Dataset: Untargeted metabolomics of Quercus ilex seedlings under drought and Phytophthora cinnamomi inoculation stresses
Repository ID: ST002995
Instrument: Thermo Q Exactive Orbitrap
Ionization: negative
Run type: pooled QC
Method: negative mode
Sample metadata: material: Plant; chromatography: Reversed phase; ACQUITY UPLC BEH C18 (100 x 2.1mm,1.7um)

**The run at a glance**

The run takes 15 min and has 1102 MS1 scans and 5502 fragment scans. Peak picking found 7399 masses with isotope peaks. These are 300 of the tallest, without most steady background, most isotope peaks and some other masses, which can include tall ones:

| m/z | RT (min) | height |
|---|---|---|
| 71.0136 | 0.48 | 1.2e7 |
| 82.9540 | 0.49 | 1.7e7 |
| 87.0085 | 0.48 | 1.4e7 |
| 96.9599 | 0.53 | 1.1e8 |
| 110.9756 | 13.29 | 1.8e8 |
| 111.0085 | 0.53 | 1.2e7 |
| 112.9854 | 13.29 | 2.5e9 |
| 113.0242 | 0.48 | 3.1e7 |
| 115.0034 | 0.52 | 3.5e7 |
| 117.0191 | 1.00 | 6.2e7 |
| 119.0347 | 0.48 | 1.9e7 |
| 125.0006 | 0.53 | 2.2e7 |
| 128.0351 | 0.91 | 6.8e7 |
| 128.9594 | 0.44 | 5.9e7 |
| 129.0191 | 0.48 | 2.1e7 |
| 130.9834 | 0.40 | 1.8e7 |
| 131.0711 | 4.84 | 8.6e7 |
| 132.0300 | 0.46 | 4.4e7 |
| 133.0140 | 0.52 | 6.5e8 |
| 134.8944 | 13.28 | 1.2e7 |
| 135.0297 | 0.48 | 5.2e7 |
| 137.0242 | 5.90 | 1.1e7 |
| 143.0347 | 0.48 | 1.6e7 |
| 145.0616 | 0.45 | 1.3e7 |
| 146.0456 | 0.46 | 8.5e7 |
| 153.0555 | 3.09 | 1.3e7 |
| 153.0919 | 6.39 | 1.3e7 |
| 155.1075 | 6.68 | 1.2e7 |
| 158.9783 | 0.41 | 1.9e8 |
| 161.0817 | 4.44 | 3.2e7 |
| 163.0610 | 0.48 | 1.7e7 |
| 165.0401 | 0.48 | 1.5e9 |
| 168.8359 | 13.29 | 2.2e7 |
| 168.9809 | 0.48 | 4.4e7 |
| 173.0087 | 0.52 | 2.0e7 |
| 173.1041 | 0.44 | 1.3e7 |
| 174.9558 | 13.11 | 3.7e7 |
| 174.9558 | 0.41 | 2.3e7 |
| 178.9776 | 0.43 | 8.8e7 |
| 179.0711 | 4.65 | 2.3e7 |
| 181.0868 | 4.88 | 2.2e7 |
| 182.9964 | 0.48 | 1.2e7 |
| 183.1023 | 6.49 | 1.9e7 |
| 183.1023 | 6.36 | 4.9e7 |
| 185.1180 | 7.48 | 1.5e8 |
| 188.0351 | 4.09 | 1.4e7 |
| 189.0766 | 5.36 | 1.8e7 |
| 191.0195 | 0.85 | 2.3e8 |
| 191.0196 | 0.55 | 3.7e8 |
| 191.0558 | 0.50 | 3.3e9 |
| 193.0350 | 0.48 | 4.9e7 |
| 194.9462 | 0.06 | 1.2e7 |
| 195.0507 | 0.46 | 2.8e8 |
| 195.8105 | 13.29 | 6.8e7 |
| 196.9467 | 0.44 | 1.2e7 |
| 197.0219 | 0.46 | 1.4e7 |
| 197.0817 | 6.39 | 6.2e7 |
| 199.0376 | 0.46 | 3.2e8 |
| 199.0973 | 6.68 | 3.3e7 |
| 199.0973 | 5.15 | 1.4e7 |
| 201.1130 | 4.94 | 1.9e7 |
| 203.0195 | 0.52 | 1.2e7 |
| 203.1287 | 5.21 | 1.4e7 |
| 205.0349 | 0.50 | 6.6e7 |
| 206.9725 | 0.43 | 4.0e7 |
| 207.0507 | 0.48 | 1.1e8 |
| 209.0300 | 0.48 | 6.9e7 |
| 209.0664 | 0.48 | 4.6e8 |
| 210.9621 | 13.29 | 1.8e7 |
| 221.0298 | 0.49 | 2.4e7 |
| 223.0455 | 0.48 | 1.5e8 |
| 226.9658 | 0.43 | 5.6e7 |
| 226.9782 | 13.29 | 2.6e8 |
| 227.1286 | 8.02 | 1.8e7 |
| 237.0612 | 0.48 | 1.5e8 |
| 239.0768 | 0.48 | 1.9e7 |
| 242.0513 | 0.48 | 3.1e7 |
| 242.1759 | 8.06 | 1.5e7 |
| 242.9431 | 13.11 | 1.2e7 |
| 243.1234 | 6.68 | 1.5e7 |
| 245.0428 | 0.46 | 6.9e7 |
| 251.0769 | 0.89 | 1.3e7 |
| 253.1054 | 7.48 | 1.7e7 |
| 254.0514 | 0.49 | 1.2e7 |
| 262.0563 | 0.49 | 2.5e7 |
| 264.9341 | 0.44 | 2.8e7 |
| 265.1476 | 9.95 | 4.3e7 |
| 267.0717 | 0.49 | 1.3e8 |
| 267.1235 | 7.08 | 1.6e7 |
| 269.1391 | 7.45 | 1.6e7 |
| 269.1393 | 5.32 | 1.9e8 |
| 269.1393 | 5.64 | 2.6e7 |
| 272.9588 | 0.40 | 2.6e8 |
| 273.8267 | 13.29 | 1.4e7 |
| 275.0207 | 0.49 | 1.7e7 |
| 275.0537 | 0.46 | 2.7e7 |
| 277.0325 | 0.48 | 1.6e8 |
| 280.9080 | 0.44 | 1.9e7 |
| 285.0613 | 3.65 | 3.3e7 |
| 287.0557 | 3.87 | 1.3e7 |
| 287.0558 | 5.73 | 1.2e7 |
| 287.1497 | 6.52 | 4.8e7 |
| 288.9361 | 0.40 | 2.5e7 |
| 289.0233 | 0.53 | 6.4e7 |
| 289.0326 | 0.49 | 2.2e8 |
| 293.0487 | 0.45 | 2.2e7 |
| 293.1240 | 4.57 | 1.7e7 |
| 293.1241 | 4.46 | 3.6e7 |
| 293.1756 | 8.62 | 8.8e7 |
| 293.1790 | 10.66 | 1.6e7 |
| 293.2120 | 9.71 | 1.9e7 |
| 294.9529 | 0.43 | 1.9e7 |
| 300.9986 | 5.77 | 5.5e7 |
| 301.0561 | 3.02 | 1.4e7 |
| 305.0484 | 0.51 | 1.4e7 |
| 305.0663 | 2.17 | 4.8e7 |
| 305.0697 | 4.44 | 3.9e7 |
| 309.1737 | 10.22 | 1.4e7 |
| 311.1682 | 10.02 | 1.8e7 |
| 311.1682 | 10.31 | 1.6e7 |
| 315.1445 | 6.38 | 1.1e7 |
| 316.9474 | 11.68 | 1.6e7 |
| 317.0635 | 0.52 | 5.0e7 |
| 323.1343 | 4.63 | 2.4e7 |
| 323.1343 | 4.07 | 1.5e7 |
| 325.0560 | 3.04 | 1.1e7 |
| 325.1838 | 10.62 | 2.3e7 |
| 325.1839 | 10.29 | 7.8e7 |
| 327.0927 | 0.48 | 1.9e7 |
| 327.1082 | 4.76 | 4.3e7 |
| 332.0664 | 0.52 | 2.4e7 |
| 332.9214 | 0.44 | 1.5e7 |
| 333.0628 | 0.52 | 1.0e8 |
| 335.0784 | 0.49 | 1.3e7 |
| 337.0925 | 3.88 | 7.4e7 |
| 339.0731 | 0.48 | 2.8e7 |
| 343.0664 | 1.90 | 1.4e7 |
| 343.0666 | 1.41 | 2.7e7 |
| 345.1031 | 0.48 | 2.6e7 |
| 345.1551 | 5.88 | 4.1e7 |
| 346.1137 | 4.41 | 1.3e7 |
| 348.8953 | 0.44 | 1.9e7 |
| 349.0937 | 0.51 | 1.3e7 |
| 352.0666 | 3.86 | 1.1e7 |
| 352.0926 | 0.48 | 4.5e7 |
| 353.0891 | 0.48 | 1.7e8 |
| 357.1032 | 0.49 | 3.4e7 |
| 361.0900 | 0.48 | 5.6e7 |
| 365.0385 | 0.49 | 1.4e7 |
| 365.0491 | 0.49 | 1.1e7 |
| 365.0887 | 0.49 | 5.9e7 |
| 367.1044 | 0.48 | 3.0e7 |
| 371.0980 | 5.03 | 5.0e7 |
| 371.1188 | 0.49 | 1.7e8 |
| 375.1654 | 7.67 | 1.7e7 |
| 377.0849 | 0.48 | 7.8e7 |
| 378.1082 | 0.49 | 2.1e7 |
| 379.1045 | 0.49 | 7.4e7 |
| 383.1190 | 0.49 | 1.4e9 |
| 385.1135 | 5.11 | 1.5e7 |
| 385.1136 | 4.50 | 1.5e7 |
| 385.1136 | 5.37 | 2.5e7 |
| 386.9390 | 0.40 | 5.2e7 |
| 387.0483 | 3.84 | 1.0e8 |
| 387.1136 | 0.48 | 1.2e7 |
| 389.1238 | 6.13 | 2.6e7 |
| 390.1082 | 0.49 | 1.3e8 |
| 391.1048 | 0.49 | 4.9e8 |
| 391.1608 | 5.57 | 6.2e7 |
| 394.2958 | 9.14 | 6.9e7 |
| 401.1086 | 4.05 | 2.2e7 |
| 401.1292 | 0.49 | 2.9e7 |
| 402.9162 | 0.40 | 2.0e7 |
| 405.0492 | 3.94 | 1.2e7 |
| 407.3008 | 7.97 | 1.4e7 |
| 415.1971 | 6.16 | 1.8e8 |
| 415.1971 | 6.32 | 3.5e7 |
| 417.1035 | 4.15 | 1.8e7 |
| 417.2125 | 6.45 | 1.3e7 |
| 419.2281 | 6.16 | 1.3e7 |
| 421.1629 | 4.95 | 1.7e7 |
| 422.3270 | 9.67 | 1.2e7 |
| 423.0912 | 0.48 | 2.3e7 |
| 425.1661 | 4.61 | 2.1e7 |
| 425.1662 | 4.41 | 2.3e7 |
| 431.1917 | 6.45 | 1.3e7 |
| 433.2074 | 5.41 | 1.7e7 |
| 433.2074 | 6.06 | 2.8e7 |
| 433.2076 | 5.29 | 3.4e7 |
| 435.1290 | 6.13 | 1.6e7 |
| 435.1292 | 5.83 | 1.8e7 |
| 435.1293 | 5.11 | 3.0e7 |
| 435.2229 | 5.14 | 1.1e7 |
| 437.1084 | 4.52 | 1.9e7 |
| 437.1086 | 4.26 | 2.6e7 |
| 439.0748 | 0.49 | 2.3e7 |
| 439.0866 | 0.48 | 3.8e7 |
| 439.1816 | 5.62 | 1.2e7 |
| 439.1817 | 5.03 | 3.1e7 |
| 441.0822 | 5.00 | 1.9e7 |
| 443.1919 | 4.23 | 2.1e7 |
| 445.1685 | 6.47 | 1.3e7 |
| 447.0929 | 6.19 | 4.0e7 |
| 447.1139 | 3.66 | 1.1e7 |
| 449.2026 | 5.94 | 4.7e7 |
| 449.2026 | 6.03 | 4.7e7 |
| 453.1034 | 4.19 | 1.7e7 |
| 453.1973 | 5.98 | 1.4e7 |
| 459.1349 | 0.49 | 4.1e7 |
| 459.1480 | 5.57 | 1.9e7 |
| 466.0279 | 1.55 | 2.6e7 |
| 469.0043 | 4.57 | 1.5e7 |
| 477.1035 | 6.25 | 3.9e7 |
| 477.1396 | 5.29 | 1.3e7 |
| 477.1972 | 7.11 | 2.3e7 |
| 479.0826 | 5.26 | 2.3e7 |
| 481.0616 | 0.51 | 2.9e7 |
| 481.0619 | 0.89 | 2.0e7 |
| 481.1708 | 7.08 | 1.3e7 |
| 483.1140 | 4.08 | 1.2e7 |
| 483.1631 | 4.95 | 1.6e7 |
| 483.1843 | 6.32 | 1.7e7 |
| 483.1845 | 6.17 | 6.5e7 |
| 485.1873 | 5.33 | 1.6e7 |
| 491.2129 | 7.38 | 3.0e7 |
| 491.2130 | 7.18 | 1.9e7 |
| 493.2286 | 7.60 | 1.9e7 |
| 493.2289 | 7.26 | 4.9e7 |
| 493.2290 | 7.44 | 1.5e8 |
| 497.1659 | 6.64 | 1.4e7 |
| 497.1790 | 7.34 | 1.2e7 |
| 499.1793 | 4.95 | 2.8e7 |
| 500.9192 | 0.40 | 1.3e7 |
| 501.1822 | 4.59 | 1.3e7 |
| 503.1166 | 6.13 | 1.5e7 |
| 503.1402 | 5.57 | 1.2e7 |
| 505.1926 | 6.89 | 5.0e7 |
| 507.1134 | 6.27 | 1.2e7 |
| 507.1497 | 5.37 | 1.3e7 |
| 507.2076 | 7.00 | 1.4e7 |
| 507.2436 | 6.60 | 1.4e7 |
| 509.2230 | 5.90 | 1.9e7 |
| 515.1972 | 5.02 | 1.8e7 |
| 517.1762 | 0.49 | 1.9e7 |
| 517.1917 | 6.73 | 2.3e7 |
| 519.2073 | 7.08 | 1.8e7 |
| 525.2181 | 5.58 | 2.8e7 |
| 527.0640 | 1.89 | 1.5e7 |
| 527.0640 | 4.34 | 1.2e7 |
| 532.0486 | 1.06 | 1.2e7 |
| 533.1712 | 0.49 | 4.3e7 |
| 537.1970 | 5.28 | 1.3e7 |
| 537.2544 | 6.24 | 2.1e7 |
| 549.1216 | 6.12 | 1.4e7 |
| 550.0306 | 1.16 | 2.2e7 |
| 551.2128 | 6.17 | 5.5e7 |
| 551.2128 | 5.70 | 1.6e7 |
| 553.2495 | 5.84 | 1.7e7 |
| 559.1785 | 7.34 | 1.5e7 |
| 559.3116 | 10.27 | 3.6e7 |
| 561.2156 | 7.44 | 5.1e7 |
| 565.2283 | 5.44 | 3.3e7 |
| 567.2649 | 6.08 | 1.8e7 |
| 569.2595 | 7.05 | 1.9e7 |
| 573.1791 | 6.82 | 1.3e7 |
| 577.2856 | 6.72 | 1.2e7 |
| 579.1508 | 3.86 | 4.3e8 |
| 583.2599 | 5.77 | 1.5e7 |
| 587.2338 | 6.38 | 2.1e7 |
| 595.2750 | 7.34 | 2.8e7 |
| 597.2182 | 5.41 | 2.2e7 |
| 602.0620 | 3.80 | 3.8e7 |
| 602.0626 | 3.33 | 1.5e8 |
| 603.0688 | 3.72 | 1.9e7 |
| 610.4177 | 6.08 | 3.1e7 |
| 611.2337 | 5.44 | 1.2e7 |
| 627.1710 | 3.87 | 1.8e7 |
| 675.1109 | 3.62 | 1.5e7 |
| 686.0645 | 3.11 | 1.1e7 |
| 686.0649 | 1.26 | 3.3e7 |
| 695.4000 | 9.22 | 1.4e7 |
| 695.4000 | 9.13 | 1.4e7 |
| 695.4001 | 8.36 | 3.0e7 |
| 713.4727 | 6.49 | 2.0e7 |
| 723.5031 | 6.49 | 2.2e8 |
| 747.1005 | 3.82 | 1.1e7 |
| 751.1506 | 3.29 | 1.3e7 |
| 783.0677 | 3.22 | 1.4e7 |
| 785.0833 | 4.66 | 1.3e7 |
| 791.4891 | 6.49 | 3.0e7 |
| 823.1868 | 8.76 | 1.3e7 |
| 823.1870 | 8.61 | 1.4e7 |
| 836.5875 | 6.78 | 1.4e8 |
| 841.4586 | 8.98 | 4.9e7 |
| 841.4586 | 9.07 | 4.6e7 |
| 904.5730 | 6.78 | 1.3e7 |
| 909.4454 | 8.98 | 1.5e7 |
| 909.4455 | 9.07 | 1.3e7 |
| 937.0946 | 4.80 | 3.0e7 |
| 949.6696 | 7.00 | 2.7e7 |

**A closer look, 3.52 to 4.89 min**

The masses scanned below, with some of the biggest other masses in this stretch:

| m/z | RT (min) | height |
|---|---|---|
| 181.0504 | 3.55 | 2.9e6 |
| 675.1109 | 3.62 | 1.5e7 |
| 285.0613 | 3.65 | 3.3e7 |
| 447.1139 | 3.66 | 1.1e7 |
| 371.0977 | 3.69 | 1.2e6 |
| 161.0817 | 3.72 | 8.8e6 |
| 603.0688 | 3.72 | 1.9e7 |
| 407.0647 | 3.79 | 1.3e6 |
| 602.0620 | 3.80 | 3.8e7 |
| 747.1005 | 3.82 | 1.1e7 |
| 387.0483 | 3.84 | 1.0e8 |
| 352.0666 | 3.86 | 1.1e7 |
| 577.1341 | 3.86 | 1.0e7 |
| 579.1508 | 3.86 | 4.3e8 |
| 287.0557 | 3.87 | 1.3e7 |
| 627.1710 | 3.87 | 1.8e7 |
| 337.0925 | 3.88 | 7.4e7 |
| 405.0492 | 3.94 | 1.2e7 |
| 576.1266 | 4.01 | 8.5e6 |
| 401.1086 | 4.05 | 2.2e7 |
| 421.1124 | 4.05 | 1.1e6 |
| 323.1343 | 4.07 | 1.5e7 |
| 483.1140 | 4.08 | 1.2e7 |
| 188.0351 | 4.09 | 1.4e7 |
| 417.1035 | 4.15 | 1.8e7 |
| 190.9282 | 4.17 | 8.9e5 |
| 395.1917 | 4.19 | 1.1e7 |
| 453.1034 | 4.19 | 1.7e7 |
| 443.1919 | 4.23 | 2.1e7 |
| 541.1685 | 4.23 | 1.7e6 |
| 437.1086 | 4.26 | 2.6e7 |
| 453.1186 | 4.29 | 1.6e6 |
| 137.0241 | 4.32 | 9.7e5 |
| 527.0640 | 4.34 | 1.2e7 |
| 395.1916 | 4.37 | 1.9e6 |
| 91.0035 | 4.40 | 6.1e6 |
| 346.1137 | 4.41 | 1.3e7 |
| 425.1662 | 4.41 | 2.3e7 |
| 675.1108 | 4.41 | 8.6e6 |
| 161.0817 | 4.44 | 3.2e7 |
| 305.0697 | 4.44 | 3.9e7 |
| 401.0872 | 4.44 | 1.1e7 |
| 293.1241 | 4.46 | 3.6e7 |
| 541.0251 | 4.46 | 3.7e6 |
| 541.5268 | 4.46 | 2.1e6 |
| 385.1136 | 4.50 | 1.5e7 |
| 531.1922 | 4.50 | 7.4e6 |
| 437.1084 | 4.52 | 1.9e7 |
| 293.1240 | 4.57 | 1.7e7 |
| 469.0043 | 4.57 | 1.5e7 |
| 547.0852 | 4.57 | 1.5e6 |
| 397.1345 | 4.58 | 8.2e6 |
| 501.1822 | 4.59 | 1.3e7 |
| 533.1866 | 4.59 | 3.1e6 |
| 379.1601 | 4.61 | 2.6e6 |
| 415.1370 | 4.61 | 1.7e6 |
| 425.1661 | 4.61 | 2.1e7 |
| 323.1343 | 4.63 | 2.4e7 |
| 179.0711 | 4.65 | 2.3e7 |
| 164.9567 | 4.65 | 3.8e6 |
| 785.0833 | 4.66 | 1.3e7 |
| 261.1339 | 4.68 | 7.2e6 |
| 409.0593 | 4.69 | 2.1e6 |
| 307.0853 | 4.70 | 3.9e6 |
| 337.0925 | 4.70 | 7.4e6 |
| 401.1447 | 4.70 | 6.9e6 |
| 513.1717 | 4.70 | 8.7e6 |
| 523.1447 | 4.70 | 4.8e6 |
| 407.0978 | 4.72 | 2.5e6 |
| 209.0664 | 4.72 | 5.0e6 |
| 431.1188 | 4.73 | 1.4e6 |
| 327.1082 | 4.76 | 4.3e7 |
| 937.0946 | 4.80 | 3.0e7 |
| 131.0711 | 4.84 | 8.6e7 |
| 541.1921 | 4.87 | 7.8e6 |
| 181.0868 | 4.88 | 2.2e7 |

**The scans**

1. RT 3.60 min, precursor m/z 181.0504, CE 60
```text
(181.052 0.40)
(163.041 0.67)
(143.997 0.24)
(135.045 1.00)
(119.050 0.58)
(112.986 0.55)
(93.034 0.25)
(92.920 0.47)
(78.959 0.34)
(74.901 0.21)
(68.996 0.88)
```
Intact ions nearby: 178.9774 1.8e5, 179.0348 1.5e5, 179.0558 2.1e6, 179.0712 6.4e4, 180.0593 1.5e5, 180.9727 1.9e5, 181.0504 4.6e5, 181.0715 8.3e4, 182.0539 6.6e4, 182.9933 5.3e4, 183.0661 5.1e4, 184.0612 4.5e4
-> Ion formula C9H9O4-; adduct and structure open.

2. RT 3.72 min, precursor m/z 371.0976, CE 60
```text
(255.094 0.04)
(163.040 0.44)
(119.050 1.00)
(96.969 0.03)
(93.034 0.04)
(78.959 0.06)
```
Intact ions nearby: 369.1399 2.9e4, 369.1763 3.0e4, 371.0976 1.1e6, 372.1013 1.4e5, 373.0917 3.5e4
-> Likely formula C16H20O10 ([M-H]-, ion C16H19O10-). Estimated probability 0.88.
Structure candidates for C15H18O8 [M+HCOO]-, most likely first: 0.16 O=C(O)C=Cc1ccccc1OC1OC(CO)C(O)C(O)C1O | 0.15 Coumaroyl Hexoside, O=C(C=Cc1ccc(O)cc1)OC1OC(CO)C(O)C(O)C1O | 0.06 O=C(O)C=Cc1ccc(OC2OC(CO)C(O)C(O)C2O)cc1 | 0.03 O=C(O)C=Cc1ccc(OC2C(CO)OC(O)C(O)C2O)cc1 | 0.60 none of these

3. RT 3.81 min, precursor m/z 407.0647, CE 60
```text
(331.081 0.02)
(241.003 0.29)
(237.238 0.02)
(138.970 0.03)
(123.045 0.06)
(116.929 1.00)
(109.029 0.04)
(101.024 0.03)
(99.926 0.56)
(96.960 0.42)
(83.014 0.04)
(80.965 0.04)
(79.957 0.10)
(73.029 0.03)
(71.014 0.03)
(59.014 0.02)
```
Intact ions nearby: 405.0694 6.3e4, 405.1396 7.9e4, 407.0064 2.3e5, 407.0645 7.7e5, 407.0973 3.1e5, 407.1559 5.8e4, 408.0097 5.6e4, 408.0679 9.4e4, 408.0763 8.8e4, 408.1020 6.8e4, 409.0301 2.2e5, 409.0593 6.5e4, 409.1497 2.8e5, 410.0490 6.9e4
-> Ion formula C15H19O11S-; adduct and structure open. Some main peaks are unassigned, so the spectrum may be mixed.

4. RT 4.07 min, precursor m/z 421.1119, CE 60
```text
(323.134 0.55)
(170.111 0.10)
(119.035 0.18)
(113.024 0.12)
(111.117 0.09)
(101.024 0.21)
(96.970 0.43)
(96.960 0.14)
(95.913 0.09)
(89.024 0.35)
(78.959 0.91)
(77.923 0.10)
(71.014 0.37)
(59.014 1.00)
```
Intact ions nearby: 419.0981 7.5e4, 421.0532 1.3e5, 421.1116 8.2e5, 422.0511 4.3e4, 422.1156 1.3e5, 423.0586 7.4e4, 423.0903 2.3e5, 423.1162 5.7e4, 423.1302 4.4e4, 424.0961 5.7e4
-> Formula candidates: C14H22N4O9P- 0.16. Fragments with one fitting formula: 119.035 C4H7O4-, 101.024 C4H5O3-, 89.024 C3H5O3-, 71.014 C3H3O2-, 59.014 C2H3O2-. Often a marker: 89.024 (lactate); isomers are possible.

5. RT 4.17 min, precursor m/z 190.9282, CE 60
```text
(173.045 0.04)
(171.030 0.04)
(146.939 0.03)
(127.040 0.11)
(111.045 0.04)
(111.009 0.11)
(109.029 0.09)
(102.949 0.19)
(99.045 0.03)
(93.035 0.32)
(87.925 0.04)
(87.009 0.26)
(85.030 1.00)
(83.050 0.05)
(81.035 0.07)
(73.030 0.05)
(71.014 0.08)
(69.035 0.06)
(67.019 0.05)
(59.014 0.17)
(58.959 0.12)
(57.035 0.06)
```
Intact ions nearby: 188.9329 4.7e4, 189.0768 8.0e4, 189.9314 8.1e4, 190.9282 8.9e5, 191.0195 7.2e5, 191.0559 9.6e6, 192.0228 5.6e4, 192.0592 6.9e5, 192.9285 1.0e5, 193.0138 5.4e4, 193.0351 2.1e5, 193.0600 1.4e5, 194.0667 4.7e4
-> Reads as inorganic or metal-containing ion. A better scan would help confirm this. Estimated probability 0.78. The spectrum may be mixed.

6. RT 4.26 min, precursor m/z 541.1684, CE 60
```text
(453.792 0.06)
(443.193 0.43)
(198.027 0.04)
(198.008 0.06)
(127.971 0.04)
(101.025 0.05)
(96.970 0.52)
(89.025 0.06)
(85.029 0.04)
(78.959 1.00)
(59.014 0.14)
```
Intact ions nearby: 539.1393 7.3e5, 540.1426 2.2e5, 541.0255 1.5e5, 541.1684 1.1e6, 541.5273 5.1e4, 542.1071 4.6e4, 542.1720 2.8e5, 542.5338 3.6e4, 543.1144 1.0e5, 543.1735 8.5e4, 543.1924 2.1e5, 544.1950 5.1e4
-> Best ion formula, uncertain: C21H34O14P-. Estimated probability 0.77.

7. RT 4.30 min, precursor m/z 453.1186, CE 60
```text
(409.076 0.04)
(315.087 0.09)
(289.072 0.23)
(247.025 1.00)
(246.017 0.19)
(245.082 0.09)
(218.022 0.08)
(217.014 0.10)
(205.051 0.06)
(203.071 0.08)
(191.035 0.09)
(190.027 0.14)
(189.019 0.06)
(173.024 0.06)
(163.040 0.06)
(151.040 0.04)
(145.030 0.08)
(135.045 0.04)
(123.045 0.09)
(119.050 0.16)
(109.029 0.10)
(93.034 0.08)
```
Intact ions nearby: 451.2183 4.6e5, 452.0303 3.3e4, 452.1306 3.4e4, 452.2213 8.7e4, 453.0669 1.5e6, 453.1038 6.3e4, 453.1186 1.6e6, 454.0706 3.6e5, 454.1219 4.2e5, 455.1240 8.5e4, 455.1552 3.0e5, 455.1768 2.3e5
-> Likely formula C24H22O9 ([M-H]-, ion C24H21O9-). Estimated probability 0.83. The spectrum may be mixed.

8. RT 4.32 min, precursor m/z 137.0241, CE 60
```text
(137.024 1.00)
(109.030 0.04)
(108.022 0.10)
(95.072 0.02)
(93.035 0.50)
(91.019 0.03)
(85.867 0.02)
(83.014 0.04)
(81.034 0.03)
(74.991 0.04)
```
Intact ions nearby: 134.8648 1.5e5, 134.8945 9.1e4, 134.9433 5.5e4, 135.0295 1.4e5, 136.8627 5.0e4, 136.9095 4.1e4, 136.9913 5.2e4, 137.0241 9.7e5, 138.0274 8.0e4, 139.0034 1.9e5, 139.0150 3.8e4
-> Ion formula C7H5O3-; adduct and structure open. A better scan would help confirm this. Estimated probability 0.98.

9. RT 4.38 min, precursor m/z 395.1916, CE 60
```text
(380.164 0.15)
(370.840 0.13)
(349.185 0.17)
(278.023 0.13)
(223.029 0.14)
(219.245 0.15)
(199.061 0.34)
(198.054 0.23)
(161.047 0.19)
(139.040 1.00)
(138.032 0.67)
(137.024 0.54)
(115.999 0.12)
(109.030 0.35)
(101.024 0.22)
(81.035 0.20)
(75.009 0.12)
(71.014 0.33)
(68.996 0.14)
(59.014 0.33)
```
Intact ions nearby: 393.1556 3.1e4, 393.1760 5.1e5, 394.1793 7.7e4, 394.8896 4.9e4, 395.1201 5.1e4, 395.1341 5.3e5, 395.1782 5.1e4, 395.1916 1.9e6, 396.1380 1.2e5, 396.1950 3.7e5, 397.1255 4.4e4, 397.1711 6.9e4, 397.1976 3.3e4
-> Ion formula C17H31O10-; adduct and structure open. Estimated probability 0.97.

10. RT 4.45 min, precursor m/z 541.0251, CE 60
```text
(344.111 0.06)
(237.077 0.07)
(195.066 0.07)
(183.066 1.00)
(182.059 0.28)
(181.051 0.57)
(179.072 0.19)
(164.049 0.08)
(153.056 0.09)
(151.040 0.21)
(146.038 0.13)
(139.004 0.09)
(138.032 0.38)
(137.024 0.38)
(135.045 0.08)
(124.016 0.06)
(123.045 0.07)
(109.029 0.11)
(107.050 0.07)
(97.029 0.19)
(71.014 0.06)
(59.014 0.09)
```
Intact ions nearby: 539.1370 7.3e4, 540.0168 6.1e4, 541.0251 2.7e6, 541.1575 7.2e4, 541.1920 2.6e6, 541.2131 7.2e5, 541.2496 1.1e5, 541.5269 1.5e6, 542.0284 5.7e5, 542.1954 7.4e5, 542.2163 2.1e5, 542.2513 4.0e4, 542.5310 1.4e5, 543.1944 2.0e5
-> Fragments with one fitting formula: 153.056 C8H9O3-, 123.045 C7H7O2-, 109.029 C6H5O2-, 97.029 C5H5O2-, 59.014 C2H3O2-. The spectrum may be mixed.

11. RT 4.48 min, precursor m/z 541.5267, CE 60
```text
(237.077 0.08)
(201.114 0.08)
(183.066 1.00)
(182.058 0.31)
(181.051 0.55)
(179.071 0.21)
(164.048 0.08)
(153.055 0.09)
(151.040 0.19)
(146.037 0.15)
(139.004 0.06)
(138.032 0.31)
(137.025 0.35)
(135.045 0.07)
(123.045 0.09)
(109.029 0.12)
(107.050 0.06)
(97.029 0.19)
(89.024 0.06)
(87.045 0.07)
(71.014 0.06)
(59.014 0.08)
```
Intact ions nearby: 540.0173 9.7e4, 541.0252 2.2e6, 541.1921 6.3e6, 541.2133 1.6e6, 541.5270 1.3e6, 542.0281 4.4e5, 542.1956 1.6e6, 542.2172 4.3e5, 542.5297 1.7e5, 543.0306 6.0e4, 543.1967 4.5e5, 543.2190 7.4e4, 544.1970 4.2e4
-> Fragments with one fitting formula: 123.045 C7H7O2-, 109.029 C6H5O2-, 97.029 C5H5O2-, 87.045 C4H7O2-, 59.014 C2H3O2-. The spectrum may be mixed.

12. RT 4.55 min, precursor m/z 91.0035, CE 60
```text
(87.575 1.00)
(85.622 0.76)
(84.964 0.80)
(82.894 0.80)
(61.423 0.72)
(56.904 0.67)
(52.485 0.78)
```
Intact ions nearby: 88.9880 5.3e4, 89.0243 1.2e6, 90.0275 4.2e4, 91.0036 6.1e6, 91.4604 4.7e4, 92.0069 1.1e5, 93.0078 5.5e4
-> Best ion formula, uncertain: C2H3O4-. Some main peaks are unassigned, so the spectrum may be mixed.

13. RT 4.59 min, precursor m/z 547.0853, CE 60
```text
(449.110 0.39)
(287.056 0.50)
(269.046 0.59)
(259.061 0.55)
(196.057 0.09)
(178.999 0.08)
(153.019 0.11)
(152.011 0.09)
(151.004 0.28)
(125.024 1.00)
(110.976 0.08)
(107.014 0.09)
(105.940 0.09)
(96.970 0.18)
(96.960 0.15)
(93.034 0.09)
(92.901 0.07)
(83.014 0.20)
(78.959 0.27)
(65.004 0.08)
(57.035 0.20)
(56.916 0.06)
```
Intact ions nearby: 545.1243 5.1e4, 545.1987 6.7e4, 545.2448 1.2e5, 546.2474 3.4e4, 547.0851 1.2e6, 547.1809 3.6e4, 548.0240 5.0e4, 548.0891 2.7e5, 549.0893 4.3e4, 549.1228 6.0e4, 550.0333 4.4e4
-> Best ion formula, uncertain: C22H24ClO14-. Another ion of the same compound would help confirm this. Estimated probability 0.70.

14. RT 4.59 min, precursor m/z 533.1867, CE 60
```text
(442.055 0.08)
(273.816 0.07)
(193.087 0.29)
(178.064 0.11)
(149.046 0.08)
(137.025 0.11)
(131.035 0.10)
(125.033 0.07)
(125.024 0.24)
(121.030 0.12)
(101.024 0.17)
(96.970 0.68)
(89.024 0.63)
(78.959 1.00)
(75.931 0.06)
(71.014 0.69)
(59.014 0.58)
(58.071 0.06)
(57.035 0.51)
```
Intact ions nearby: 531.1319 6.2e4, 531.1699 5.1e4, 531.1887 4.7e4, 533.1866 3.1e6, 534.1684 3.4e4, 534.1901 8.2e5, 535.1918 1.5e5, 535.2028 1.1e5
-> Likely formula C22H32O12 ([M+HCOO]-, ion C23H33O14-). Estimated probability 0.92.

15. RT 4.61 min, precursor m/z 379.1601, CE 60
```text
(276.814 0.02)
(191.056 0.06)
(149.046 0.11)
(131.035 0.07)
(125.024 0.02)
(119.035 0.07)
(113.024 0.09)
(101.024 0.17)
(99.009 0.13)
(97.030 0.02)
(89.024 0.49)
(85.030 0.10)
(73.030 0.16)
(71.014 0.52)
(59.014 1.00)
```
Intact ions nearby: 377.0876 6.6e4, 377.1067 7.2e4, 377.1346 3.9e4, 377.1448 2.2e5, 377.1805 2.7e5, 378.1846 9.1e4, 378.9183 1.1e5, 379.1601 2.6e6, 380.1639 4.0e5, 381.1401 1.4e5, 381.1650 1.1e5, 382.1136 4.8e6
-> Tentatively 3-Methyl-3-butenyl apiosyl-(1->6)-glucoside, C=C(C)CCOC1OC(COC2OCC(O)(CO)C2O)C(O)C(O)C1O or a related isomer (C16H28O10, [M-H]-). Estimated probability 0.50. Class: Fatty Acyls.

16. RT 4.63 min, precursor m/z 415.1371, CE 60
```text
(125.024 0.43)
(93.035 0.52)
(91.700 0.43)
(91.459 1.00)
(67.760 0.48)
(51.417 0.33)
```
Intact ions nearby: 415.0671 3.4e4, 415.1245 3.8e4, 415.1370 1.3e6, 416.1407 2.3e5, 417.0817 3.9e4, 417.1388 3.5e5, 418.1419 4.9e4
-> Comes out with scan 15, and the two masses fit one molecule, C16H28O10, as [M-H]- there and [M+Cl]- here. That would make the ion C16H28ClO10-.

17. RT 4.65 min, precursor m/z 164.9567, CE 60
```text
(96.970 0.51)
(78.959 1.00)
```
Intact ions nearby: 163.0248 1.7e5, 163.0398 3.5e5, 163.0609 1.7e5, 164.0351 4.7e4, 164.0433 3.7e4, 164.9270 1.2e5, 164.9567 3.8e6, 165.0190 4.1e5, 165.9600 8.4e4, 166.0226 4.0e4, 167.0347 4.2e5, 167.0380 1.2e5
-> Likely formula CH5O6P ([M+Na-2H]-, ion CH3NaO6P-). Another ion of the same compound would help confirm this. Estimated probability 0.75.

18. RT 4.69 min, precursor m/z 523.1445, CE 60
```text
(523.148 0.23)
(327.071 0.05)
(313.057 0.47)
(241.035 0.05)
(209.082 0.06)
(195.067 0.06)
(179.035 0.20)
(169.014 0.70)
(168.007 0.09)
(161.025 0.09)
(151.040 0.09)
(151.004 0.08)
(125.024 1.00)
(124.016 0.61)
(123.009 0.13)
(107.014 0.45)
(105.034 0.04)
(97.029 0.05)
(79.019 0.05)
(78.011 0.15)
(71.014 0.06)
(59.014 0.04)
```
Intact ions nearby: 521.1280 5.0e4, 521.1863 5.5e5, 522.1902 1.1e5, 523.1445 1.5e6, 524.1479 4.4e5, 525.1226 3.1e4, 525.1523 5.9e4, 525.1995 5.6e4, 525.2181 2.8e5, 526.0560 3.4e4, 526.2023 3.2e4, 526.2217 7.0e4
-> Level 3: related to the [M-H]- ion of ginnalin A, O=C(OCC1OCC(OC(=O)c2cc(O)c(O)c(O)c2)C(O)C1O)c1cc(O)c(O)c(O)c1, with +C4H8 (+56.0626 Da). (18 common, 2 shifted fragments) Formula C24H28O13, [M-H]-. The link is tentative.

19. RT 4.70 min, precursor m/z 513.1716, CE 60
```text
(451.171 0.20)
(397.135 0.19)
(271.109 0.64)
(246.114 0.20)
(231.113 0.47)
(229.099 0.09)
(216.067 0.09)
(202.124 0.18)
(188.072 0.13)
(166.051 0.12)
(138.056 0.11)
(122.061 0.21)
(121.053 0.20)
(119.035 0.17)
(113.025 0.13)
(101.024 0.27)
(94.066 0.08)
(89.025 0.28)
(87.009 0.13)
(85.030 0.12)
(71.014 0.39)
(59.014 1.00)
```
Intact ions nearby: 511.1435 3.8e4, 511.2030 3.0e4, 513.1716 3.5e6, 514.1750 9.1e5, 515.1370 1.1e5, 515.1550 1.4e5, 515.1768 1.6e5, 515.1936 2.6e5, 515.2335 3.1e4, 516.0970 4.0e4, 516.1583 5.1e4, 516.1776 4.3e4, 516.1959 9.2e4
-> Likely formula C22H30N2O12 ([M-H]-, ion C22H29N2O12-). Estimated probability 0.92.

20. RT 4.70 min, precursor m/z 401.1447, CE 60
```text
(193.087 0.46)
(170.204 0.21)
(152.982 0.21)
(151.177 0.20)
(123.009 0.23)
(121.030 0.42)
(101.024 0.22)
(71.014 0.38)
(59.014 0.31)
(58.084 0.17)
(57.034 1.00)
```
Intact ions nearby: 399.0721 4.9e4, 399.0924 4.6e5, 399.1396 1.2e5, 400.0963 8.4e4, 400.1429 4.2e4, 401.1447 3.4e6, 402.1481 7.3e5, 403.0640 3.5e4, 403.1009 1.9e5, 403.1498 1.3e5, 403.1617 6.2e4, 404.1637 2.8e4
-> Ion formula C18H25O10-; adduct and structure open. Estimated probability 1.00.

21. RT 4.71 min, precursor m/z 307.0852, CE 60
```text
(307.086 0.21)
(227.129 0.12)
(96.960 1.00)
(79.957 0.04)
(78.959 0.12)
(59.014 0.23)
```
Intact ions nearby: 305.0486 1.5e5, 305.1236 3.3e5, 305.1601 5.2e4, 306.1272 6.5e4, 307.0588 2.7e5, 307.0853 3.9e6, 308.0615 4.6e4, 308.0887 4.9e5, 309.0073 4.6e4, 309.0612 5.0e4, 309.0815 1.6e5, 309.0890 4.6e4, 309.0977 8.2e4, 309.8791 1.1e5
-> Likely formula C12H20O7S ([M-H]-, ion C12H19O7S-). Estimated probability 0.97.
Structure candidates for C12H20O7S [M-H]-, most likely first: 0.16 11-sulfooxy-9,10-dihydrojasmonic acid, CC(CCCC1C(=O)CCC1CC(=O)O)OS(=O)(=O)O | 0.06 12-sulfooxy-9,10-dihydrojasmonic acid, O=C(O)CC1CCC(=O)C1CCCCCOS(=O)(=O)O | 0.78 none of these

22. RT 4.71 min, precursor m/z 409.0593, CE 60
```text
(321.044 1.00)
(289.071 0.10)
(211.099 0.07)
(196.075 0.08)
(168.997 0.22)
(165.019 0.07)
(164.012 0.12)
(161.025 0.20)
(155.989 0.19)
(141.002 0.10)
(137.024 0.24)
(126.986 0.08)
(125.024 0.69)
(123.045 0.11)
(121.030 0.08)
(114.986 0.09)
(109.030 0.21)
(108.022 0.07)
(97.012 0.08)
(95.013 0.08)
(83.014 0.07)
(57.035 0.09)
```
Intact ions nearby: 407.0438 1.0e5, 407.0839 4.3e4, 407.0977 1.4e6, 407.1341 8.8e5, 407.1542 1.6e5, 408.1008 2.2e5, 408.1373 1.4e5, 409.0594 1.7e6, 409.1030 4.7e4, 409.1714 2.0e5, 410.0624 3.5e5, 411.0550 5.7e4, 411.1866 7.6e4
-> Ion formula C18H17O9S-; adduct and structure open. Estimated probability 0.95.

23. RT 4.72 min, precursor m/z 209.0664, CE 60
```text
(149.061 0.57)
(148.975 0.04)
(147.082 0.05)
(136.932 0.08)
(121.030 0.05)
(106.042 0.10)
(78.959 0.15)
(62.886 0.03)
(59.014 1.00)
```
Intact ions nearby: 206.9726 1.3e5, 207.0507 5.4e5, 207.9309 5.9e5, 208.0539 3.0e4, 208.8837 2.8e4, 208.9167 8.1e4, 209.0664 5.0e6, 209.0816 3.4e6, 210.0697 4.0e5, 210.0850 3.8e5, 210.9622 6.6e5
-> Best ion formula, uncertain: C7H13O7-. Estimated probability 0.68.

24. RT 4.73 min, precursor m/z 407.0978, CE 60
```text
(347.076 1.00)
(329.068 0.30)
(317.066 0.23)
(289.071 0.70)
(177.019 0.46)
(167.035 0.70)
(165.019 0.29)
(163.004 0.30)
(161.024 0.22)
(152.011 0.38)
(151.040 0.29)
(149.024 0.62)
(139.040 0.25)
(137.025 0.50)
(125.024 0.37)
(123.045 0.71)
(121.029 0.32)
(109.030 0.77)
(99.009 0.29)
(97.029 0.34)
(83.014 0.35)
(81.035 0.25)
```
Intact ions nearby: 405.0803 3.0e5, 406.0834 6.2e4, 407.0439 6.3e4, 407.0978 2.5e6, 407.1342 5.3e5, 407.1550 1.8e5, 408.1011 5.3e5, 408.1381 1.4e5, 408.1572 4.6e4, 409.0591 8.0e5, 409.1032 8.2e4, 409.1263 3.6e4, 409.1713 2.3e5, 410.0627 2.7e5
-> Ion formula C19H19O10-; adduct and structure open. Estimated probability 1.00.

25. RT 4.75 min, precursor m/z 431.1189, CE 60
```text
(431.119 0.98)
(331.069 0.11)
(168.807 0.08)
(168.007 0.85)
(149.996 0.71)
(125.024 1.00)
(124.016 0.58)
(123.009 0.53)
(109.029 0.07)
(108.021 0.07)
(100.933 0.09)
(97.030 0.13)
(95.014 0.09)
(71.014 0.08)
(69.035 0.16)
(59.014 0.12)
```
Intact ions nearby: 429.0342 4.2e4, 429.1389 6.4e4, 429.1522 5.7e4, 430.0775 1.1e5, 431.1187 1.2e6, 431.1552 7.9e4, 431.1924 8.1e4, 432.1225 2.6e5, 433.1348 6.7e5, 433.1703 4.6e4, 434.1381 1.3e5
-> Ion formula C18H23O12-; adduct and structure open. Estimated probability 1.00.

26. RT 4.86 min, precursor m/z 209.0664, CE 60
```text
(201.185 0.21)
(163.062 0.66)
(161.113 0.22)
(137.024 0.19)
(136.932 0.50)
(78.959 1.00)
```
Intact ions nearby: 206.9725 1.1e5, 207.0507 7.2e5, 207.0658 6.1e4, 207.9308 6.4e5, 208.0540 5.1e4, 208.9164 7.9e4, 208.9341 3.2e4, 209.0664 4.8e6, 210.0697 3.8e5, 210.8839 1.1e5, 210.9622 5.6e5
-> Ion formula C7H13O7-; adduct and structure open. Some main peaks are unassigned, so the spectrum may be mixed.

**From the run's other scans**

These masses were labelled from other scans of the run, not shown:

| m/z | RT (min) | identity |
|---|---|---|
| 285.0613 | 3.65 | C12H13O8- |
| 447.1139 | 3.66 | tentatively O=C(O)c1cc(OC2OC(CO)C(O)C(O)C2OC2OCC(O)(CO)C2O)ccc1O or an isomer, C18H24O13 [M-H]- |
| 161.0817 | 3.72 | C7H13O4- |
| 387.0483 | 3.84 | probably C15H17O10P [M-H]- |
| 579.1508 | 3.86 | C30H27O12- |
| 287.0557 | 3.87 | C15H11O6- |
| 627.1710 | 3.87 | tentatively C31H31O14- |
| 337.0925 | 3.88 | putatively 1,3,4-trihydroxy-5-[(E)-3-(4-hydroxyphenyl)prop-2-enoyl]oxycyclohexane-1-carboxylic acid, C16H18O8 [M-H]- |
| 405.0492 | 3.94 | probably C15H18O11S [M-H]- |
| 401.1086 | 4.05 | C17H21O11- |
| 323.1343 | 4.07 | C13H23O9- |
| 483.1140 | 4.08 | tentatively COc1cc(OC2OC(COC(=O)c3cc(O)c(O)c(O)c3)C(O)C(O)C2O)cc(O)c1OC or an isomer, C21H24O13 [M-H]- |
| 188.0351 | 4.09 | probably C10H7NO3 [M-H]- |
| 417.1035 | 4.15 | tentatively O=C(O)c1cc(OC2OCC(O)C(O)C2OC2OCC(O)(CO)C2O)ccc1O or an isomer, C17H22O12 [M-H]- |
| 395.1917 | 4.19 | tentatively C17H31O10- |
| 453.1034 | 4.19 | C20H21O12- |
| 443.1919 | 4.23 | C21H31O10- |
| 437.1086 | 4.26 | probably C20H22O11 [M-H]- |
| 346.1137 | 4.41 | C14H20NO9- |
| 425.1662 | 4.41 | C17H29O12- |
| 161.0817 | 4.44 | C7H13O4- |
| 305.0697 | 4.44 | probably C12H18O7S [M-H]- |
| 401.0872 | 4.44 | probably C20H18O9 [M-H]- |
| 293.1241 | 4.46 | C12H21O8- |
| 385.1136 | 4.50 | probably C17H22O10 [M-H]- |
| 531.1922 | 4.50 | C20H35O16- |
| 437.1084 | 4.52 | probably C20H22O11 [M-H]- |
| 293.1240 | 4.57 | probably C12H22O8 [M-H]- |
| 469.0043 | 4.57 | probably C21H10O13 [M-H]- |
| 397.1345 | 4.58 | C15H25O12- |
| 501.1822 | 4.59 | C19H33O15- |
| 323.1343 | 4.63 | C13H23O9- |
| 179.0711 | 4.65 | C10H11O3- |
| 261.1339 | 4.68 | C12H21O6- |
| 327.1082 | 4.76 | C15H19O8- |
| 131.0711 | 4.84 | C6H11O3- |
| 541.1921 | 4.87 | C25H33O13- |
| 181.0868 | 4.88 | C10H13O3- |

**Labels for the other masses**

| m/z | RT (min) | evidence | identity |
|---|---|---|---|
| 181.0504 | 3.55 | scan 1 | probably C9H9O4- |
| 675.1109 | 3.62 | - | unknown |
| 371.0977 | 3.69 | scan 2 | probably C16H20O10 [M-H]- |
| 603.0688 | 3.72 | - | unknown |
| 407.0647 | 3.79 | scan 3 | probably C15H19O11S- (the spectrum may be mixed) |
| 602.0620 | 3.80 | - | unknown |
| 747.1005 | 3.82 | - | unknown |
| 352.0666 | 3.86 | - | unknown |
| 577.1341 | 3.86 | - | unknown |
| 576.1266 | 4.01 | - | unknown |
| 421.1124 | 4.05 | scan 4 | unknown |
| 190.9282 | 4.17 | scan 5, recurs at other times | probably an inorganic or metal-containing ion (perhaps background, or a peak's tail) |
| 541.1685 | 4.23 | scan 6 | tentatively C21H34O14P- |
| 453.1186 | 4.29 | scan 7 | probably C24H22O9 [M-H]- (the spectrum may be mixed) |
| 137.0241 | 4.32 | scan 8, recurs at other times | probably C7H5O3- (perhaps background, or a peak's tail) |
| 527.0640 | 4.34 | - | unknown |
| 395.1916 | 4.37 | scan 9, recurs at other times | C17H31O10- (perhaps background, or a peak's tail) |
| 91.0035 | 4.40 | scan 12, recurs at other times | tentatively C2H3O4- (the spectrum may be mixed) (perhaps background, or a peak's tail) |
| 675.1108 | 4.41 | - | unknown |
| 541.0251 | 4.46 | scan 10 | unknown |
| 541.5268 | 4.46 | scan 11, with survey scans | probably an isotope peak of 541.0251 |
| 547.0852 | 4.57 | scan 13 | tentatively C22H24ClO14- |
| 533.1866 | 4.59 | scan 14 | probably C22H32O12 [M+HCOO]- |
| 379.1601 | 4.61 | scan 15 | tentatively 3-Methyl-3-butenyl apiosyl-(1->6)-glucoside or an isomer, C16H28O10 [M-H]- |
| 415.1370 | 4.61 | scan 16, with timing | probably [M+Cl]- of the molecule that gives 379.1601 (tentatively 3-Methyl-3-butenyl apiosyl-(1->6)-glucoside or an isomer) |
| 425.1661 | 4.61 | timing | probably [M+HCOO]- of the molecule that gives 379.1601 (tentatively 3-Methyl-3-butenyl apiosyl-(1->6)-glucoside or an isomer) |
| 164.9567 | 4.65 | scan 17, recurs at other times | probably CH5O6P [M+Na-2H]- (perhaps background, or a peak's tail) |
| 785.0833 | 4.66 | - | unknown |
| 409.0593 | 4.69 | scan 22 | C18H17O9S- |
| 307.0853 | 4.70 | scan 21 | probably C12H20O7S [M-H]- |
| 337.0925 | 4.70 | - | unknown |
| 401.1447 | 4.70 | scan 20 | C18H25O10- |
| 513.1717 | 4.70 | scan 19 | probably C22H30N2O12 [M-H]- |
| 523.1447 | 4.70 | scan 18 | probably C24H28O13 [M-H]- |
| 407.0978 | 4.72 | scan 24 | C19H19O10- |
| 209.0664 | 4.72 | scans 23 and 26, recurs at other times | tentatively C7H13O7- (perhaps background, or a peak's tail) |
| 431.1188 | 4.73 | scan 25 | C18H23O12- |
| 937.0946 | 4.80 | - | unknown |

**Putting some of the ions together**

- At 4.61 min, 3 masses probably come from one molecule, tentatively 3-Methyl-3-butenyl apiosyl-(1->6)-glucoside or an isomer (C16H28O10): 379.1601 [M-H]-, 425.1661 [M+HCOO]- and 415.1370 [M+Cl]-.